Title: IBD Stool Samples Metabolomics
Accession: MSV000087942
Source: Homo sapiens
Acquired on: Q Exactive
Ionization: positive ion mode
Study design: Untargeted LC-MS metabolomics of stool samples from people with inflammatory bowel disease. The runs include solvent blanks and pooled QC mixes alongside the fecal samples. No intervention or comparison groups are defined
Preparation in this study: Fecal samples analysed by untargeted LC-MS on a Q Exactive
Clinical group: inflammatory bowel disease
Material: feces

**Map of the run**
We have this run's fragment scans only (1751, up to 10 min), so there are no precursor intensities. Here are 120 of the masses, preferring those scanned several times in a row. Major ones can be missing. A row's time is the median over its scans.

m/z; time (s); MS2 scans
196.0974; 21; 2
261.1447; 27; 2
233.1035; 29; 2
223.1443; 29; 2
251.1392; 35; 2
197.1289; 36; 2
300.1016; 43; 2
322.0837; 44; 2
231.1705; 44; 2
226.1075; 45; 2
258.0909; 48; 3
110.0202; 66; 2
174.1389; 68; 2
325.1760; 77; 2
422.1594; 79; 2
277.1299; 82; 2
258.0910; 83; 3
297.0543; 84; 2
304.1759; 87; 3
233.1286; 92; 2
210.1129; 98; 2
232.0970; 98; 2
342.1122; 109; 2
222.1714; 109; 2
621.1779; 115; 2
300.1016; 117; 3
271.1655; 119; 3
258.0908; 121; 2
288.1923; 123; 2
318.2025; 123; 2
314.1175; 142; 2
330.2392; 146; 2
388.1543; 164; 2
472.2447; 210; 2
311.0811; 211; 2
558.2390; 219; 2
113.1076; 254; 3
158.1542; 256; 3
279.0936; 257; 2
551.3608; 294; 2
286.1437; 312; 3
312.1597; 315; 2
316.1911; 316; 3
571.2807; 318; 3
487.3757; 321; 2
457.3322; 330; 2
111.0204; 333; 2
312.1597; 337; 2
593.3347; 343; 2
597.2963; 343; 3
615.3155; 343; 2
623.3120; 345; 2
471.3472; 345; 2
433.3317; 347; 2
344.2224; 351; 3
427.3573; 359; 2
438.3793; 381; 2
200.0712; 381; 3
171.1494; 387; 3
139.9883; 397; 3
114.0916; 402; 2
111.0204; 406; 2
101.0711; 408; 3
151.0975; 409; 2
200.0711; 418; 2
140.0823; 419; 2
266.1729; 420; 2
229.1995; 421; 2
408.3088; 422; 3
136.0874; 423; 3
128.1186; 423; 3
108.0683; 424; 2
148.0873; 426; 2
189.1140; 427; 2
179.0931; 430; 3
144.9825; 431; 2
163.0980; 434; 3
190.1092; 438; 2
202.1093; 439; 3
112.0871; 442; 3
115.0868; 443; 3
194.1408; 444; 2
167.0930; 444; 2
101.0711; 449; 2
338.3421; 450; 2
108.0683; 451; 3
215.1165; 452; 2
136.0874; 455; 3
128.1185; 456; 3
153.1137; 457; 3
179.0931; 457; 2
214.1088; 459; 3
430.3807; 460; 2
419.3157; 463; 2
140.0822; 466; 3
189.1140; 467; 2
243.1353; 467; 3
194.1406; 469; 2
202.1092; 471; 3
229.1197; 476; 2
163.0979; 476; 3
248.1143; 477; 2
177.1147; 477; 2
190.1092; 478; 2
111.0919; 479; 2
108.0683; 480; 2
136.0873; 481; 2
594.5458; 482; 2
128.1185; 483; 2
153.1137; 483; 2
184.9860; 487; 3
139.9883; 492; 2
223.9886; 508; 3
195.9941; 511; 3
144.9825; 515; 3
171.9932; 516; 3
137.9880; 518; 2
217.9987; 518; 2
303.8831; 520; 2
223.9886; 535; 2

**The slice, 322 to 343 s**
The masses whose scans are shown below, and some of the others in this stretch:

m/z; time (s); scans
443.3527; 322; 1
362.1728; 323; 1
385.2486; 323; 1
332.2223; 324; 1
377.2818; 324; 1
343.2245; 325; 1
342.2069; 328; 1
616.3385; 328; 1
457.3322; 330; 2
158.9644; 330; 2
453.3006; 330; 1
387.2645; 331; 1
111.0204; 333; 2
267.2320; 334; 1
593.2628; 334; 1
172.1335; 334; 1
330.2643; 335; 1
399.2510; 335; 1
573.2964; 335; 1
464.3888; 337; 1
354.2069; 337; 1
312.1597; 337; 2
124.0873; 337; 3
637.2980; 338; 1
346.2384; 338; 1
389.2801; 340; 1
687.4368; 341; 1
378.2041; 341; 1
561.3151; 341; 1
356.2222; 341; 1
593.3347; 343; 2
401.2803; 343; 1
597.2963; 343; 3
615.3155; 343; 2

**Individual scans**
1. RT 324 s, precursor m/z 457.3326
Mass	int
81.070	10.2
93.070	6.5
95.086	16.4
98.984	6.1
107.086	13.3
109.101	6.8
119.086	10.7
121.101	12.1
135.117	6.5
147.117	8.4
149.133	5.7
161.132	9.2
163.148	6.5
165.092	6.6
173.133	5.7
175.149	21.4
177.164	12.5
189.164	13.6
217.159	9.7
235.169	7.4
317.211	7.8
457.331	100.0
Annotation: Ion C29H45O4+, likely [M+H]+ of C29H44O4; structure open.
Fragment ions:
- 81.070 = C6H9+
- 93.070 = C7H9+
- 95.086 = C7H11+
- 107.086 = C8H11+
- 109.101 = C8H13+
- 119.086 = C9H11+
- 121.101 = C9H13+
- 135.117 = C10H15+
- 147.117 = C11H15+
- 149.133 = C11H17+
- 161.132 = C12H17+
- 163.148 = C12H19+
- 165.092 = C10H13O2+
- 173.133 = C13H17+
- 175.149 = C13H19+
- 177.164 = C13H21+
- 189.164 = C14H21+
- 217.159 = C15H21O+
- 235.169 = C15H23O2+
- 317.211 = C20H29O3+
- 457.331 = precursor
Structure candidates for C29H44O4 [M+H]+, most likely first:
- 0.20 CC1C(O)CCC2(C)C1CCC1(C)C2C(=O)C=C2C3CC(C)(C(=O)O)CCC3(C)CCC21C
- 0.12 CC12CCC(C(=O)O)CC1C1=CC(=O)C3C4(C)CCC(O)C(C)(C)C4CCC3(C)C1(C)CC2
- 0.03 CC1(C(=O)O)CCC2(C)CCC3C(=CC(=O)C4C3(C)CCC3C(C)(C)C(O)CCC34C)C2C1
- 0.65 other

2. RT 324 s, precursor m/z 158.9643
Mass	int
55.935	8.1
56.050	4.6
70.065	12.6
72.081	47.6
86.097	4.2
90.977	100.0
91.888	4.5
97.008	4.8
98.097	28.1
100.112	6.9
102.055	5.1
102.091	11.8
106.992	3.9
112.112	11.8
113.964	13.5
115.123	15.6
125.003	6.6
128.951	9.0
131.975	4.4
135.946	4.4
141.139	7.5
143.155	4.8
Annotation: Reads as salt cluster ion. This scan alone may not settle the call.

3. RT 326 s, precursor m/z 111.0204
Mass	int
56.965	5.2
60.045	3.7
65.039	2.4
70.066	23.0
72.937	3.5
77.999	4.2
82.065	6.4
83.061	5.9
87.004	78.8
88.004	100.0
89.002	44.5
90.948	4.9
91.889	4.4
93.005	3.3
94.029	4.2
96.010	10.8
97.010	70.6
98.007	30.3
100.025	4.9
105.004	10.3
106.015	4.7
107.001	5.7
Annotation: Unassigned.

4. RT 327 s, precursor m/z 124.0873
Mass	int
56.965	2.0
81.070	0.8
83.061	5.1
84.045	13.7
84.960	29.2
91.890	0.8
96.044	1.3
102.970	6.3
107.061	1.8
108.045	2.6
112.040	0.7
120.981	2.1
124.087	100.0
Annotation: Ion formula probably C6H10N3+. This spectrum alone may not be enough to confirm it.

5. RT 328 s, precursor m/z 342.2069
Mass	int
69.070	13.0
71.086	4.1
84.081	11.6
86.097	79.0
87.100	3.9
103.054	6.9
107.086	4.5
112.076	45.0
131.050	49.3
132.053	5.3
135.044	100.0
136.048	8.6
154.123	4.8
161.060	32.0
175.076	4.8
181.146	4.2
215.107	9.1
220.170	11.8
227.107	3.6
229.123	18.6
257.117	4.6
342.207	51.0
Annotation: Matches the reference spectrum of Pipernonaline. Formula C21H27NO3, ion [M+H]+, structure O=C(C=CCCCCC=Cc1ccc2c(c1)OCO2)N1CCCCC1. Isomers are not excluded. Class: Organoheterocyclic compounds / Benzodioxoles.
Fragment ions:
- 69.070 = C5H9+
- 84.081 = C5H10N+ tetrahydropyridinium (piperidine type)
- 86.097 = C5H12N+
- 107.086 = C8H11+
- 112.076 = C6H10NO+
- 131.050 = C9H7O+
- 135.044 = C8H7O2+
- 154.123 = C9H16NO+
- 161.060 = C10H9O2+
- 175.076 = C11H11O2+
- 215.107 = C14H15O2+
- 220.170 = C14H22NO+
- 227.107 = C15H15O2+
- 229.123 = C15H17O2+
- 257.117 = C16H17O3+ (loss of C5H11N)
- 342.207 = precursor

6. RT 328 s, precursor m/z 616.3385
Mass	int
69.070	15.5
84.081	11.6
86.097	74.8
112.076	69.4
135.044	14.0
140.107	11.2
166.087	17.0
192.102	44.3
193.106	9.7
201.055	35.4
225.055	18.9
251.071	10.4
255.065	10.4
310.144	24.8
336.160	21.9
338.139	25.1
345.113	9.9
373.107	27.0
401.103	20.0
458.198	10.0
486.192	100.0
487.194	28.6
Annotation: Low-mass fragments fit 166.087 C9H12NO2+, 140.107 C8H14NO+, 112.076 C6H10NO+, 86.097 C5H12N+, 84.081 C5H10N+, 69.070 C5H9+. Tentative formulas, best first: C36H46N3O6+ 0.23.

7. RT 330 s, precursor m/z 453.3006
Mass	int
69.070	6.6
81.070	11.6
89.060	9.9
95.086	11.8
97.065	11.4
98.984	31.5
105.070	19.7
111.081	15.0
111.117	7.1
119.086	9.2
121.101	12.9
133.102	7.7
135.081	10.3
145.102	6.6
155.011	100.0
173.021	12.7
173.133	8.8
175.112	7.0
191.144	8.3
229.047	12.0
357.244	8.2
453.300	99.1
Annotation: Low-mass fragments fit 173.133 C13H17+, 145.102 C11H13+, 135.081 C9H11O+, 133.102 C10H13+, 121.101 C9H13+, 119.086 C9H11+, 111.117 C8H15+, 111.081 C7H11O+, 105.070 C8H9+, 97.065 C6H9O+, 95.086 C7H11+, 89.060 C4H9O2+, 81.070 C6H9+, 69.070 C5H9+.

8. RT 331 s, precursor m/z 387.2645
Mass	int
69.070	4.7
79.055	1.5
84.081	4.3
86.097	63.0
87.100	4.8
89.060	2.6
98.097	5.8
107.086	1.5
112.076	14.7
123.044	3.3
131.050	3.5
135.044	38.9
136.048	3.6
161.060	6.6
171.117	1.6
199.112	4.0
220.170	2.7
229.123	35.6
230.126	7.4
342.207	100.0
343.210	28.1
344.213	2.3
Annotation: Composition C23H35N2O3+; not identified further. Likely class: Benzodioxoles.
Fragment ions:
- 69.070 = C5H9+
- 84.081 = C5H10N+
- 86.097 = C5H12N+
- 98.097 = C6H12N+
- 112.076 = C6H10NO+
- 135.044 = C8H7O2+
- 161.060 = C10H9O2+
- 199.112 = C14H15O+
- 229.123 = C15H17O2+
- 342.207 = C21H28NO3+ (loss of C2H7N)

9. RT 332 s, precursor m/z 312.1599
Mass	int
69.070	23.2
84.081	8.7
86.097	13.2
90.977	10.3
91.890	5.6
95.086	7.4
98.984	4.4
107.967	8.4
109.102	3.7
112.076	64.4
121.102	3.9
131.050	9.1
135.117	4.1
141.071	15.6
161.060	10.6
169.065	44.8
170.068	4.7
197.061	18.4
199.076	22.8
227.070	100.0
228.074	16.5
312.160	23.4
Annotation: Composition C19H22NO3+; not identified further. Likely class: Benzodioxoles.
Fragment ions:
- 69.070 = C5H9+
- 84.081 = C5H10N+
- 86.097 = C5H12N+
- 95.086 = C7H11+
- 112.076 = C6H10NO+
- 131.050 = C9H7O+
- 135.117 = C10H15+
- 141.071 = C11H9+
- 161.060 = C10H9O2+
- 169.065 = C12H9O+
- 197.061 = C13H9O2+
- 199.076 = C13H11O2+
- 227.070 = C14H11O3+ (loss of C5H11N)
- 312.160 = precursor

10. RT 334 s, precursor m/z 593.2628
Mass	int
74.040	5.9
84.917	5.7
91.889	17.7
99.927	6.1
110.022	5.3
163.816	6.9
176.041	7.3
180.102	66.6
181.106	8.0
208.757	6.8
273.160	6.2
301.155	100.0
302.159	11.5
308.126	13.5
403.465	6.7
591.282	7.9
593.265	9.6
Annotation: Ion formula probably C34H38N2NaO6+.
Fragment ions:
- 110.022 = C3H5NNaO2+
- 180.102 = C10H14NO2+
- 273.160 = C16H21N2O2+
- 301.155 = C17H21N2O3+
- 308.126 = C17H19NNaO3+
- 593.265 = precursor
Structure candidates, most likely first:
- 0.18 Piperine, O=C(C=CC=Cc1ccc2c(c1)OCO2)N1CCCCC1 as [2M+Na]+
- 0.03 Pipercyclobutanamide A(rel), O=C(C=CC1C(C=Cc2ccc3c(c2)OCO3)C(C(=O)N2CCCCC2)C1c1ccc2c(c1)OCO2)N1CCCCC1 as [M+Na]+
- 0.79 other

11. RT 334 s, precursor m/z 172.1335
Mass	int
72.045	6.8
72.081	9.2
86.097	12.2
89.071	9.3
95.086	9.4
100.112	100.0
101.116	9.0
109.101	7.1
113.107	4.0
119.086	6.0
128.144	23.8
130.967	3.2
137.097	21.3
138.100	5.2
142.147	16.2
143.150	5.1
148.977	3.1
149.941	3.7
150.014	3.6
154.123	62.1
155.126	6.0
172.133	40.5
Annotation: Likely gabapentin, NCC1(CC(=O)O)CCCCC1 or a close isomer (C9H17NO2, [M+H]+).
Fragment ions:
- 72.045 = C3H6NO+
- 72.081 = C4H10N+
- 86.097 = C5H12N+ (loss of C4H6O2)
- 95.086 = C7H11+ (loss of C2H7NO2)
- 100.112 = C6H14N+ (loss of C3H4O2)
- 109.101 = C8H13+ (loss of CH5NO2)
- 119.086 = C9H11+ (loss of 2 H2O + NH3)
- 128.144 = C8H18N+ (loss of CO2)
- 137.097 = C9H13O+ (loss of H2O + NH3)
- 154.123 = C9H16NO+ (loss of H2O)
- 172.133 = precursor
Structure candidates for C9H17NO2 [M+H]+, most likely first:
- 0.45 gabapentin, NCC1(CC(=O)O)CCCCC1
- 0.55 other

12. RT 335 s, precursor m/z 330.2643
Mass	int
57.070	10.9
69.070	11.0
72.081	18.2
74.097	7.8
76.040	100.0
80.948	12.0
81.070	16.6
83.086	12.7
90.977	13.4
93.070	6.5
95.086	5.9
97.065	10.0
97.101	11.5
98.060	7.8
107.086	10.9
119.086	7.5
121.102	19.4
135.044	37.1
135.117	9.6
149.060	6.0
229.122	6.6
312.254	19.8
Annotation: [M+H]+ of C18H35NO4; a weak lead is 3-hydroxyhexadecanoyl glycine, CCCCCCCCCCCCCC(O)CC(=O)NCC(=O)O or something close to it. Likely class: Carboxylic acids and derivatives.
Fragment ions:
- 57.070 = C4H9+
- 69.070 = C5H9+
- 72.081 = C4H10N+
- 74.097 = C4H12N+
- 76.040 = C2H6NO2+
- 81.070 = C6H9+
- 83.086 = C6H11+
- 93.070 = C7H9+
- 95.086 = C7H11+
- 97.065 = C6H9O+
- 97.101 = C7H13+
- 98.060 = C5H8NO+
- 107.086 = C8H11+
- 119.086 = C9H11+
- 121.102 = C9H13+
- 135.044 = C8H7O2+
- 135.117 = C10H15+
- 149.060 = C9H9O2+
- 312.254 = C18H34NO3+ (loss of H2O)

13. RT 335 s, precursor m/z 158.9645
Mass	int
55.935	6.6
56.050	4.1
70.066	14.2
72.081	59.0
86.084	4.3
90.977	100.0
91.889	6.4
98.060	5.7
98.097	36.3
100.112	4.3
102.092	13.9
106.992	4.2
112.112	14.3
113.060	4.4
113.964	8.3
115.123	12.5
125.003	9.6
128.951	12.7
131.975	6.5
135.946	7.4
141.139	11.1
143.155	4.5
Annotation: No confident match or formula.

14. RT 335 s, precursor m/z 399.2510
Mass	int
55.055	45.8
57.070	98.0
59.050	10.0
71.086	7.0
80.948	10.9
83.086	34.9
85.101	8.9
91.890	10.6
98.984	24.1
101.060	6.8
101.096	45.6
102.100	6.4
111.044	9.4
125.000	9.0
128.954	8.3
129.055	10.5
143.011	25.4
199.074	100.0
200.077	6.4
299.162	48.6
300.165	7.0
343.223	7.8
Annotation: [M+H]+ of C18H39O7P: Tri(butoxyethyl)phosphate, CCCCOCCOP(=O)(OCCOCCCC)OCCOCCCC. Likely class: Organic phosphoric acids and derivatives.
Fragment ions:
- 55.055 = C4H7+
- 57.070 = C4H9+
- 59.050 = C3H7O+
- 71.086 = C5H11+
- 83.086 = C6H11+
- 85.101 = C6H13+
- 98.984 = H4O4P+
- 101.060 = C5H9O2+
- 101.096 = C6H13O+
- 111.044 = C6H7O2+
- 125.000 = C2H6O4P+
- 129.055 = C6H9O3+
- 143.011 = C2H8O5P+
- 199.074 = C6H16O5P+
- 299.162 = C12H28O6P+
Structure candidates for C18H39O7P [M+H]+, most likely first:
- 0.94 Tri(butoxyethyl)phosphate, CCCCOCCOP(=O)(OCCOCCCC)OCCOCCCC
- 0.06 other

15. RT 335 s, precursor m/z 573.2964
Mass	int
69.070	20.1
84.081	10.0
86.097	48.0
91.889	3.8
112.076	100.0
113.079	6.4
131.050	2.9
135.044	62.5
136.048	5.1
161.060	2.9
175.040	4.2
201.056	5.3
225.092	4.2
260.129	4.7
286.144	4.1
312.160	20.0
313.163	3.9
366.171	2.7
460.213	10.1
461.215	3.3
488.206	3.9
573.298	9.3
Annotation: Ion C34H41N2O6+, likely [M+H]+ of C34H40N2O6; structure open. Likely class: Benzodioxoles.
Fragment ions:
- 69.070 = C5H9+
- 84.081 = C5H10N+
- 86.097 = C5H12N+
- 112.076 = C6H10NO+
- 135.044 = C8H7O2+
- 175.040 = C10H7O3+
- 201.056 = C12H9O3+
- 225.092 = C15H13O2+
- 260.129 = C15H18NO3+
- 286.144 = C17H20NO3+
- 312.160 = C19H22NO3+
- 460.213 = C28H30NO5+
- 573.298 = precursor

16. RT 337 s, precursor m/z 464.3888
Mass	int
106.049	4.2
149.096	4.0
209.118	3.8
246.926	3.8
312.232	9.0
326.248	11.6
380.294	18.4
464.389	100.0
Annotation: Ion formula probably C32H50NO+.

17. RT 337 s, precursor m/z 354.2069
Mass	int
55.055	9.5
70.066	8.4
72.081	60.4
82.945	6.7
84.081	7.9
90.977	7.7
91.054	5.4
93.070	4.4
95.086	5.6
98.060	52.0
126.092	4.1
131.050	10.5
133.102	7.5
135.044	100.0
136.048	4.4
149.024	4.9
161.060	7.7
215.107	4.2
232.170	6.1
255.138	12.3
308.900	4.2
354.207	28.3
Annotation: Composition C22H28NO3+; not identified further. Likely class: Benzodioxoles.
Fragment ions:
- 55.055 = C4H7+
- 70.066 = C4H8N+
- 72.081 = C4H10N+
- 84.081 = C5H10N+
- 91.054 = C7H7+
- 93.070 = C7H9+
- 95.086 = C7H11+
- 98.060 = C5H8NO+
- 126.092 = C7H12NO+
- 131.050 = C9H7O+
- 133.102 = C10H13+
- 135.044 = C8H7O2+
- 149.024 = C8H5O3+
- 161.060 = C10H9O2+
- 215.107 = C14H15O2+
- 232.170 = C15H22NO+
- 255.138 = C17H19O2+ (loss of C5H9NO)
- 354.207 = precursor

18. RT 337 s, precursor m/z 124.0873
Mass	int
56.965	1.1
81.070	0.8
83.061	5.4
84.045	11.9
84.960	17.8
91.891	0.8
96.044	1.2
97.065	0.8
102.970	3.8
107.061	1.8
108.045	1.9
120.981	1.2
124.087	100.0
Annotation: Ion formula probably C6H10N3+. This spectrum alone may not be enough to confirm it.

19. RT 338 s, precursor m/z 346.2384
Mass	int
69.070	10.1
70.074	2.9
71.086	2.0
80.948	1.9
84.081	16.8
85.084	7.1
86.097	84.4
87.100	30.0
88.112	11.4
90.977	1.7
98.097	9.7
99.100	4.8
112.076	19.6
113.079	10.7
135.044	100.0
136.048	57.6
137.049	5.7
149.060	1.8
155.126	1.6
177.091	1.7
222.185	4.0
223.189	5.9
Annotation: Ion C21H32NO3+, likely [M+H]+ of C21H31NO3; structure open. Likely class: Benzodioxoles.
Fragment ions:
- 69.070 = C5H9+
- 84.081 = C5H10N+
- 86.097 = C5H12N+
- 88.112 = C5H14N+
- 98.097 = C6H12N+
- 112.076 = C6H10NO+
- 135.044 = C8H7O2+
Structure candidates for C21H31NO3 [M+H]+, most likely first:
- 0.14 9-(1,3-benzodioxol-5-yl)-1-piperidin-1-ylnonan-1-one, O=C(CCCCCCCCc1ccc2c(c1)OCO2)N1CCCCC1 (in silico)
- 0.86 other

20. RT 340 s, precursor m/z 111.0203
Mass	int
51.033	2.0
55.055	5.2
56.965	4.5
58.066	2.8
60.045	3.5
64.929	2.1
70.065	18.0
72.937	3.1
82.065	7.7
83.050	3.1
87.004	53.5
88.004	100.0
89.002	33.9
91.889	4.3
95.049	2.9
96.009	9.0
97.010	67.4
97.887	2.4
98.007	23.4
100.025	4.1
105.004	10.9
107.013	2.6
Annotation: Unknown.

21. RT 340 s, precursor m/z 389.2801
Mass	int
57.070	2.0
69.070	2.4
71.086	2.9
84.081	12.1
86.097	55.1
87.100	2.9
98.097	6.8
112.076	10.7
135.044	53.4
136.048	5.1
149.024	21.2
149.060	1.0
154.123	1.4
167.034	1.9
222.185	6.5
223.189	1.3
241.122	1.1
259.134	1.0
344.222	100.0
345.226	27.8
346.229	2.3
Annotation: Ion C23H37N2O3+, likely [M+NH4]+ of C23H33NO3; structure open. Likely class: Benzodioxoles.
Fragment ions:
- 84.081 = C5H10N+
- 86.097 = C5H12N+
- 98.097 = C6H12N+
- 112.076 = C6H10NO+
- 135.044 = C8H7O2+
- 149.024 = C8H5O3+
- 222.185 = C14H24NO+
- 344.222 = C21H30NO3+ (loss of C2H7N)
Structure candidates for C23H33NO3 [M+NH4]+, most likely first:
- 0.21 11-(1,3-benzodioxol-5-yl)-1-piperidin-1-ylundec-10-en-1-one, O=C(CCCCCCCCC=Cc1ccc2c(c1)OCO2)N1CCCCC1 (in silico)
- 0.79 other

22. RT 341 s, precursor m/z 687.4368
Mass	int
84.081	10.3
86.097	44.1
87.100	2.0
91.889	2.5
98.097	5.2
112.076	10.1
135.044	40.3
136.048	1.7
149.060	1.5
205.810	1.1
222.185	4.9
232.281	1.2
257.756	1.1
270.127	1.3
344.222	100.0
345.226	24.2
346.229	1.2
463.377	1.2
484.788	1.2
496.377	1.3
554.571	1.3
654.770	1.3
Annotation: Ion formula probably C42H59N2O6+. This ion alone may not settle the call.
Fragment ions:
- 84.081 = C5H10N+
- 86.097 = C5H12N+
- 98.097 = C6H12N+
- 112.076 = C6H10NO+
- 135.044 = C8H7O2+
- 222.185 = C14H24NO+
- 344.222 = C21H30NO3+

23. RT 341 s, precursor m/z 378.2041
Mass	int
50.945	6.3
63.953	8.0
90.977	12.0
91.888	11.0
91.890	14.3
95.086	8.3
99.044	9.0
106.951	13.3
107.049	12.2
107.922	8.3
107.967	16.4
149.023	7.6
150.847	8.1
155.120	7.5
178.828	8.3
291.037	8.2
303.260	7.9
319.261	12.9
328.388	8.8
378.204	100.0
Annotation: Composition C22H29NNaO3+; not identified further. This ion alone may not settle the call.

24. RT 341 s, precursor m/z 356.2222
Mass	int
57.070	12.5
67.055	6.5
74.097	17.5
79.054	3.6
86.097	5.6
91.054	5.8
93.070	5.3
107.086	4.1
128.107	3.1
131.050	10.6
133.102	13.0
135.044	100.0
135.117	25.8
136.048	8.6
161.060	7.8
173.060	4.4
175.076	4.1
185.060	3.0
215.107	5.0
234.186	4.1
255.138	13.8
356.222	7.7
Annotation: Composition C22H30NO3+; not identified further. Likely class: Benzodioxoles.
Fragment ions:
- 57.070 = C4H9+
- 67.055 = C5H7+
- 74.097 = C4H12N+
- 86.097 = C5H12N+
- 91.054 = C7H7+
- 93.070 = C7H9+
- 107.086 = C8H11+
- 131.050 = C9H7O+
- 133.102 = C10H13+
- 135.044 = C8H7O2+
- 135.117 = C10H15+
- 161.060 = C10H9O2+
- 173.060 = C11H9O2+
- 175.076 = C11H11O2+
- 215.107 = C14H15O2+
- 234.186 = C15H24NO+
- 255.138 = C17H19O2+
- 356.222 = precursor

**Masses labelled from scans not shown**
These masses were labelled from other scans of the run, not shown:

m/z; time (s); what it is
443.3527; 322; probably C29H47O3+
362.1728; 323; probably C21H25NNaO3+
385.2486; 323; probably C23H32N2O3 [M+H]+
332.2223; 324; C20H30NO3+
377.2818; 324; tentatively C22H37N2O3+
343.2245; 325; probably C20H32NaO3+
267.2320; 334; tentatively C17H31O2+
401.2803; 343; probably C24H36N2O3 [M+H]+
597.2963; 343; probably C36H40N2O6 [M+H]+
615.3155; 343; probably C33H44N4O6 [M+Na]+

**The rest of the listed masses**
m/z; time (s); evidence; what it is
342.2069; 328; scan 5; putatively Pipernonaline, C21H27NO3 [M+H]+
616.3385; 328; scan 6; not assigned
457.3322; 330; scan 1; probably C29H44O4 [M+H]+
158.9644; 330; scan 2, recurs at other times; probably a salt cluster ion (perhaps background, or a peak's tail)
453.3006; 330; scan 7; not assigned
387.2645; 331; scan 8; C23H35N2O3+
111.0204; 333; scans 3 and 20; not assigned
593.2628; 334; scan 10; tentatively C34H38N2NaO6+
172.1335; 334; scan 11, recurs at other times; likely gabapentin or an isomer, C9H17NO2 [M+H]+ (perhaps background, or a peak's tail)
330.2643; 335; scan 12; tentatively 3-hydroxyhexadecanoyl glycine or an isomer, C18H35NO4 [M+H]+
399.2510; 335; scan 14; Tri(butoxyethyl)phosphate, C18H39O7P [M+H]+, usually a lab contaminant
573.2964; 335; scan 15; probably C34H40N2O6 [M+H]+
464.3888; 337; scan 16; tentatively C32H50NO+
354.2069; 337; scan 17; C22H28NO3+
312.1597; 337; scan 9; C19H22NO3+
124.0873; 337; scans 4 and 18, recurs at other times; tentatively C6H10N3+ (perhaps background, or a peak's tail)
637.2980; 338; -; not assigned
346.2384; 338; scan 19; probably C21H31NO3 [M+H]+
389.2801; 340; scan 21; probably C23H33NO3 [M+NH4]+
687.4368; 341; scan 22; tentatively C42H59N2O6+
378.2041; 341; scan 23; probably C22H29NNaO3+
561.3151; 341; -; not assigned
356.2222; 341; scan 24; C22H30NO3+
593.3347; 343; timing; probably [M+H]+ of the molecule that gives 615.3155 (C33H44N4O6)

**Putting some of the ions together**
- At 343 s, 2 masses probably come from one molecule, C33H44N4O6: 615.3155 [M+Na]+ and 593.3347 [M+H]+.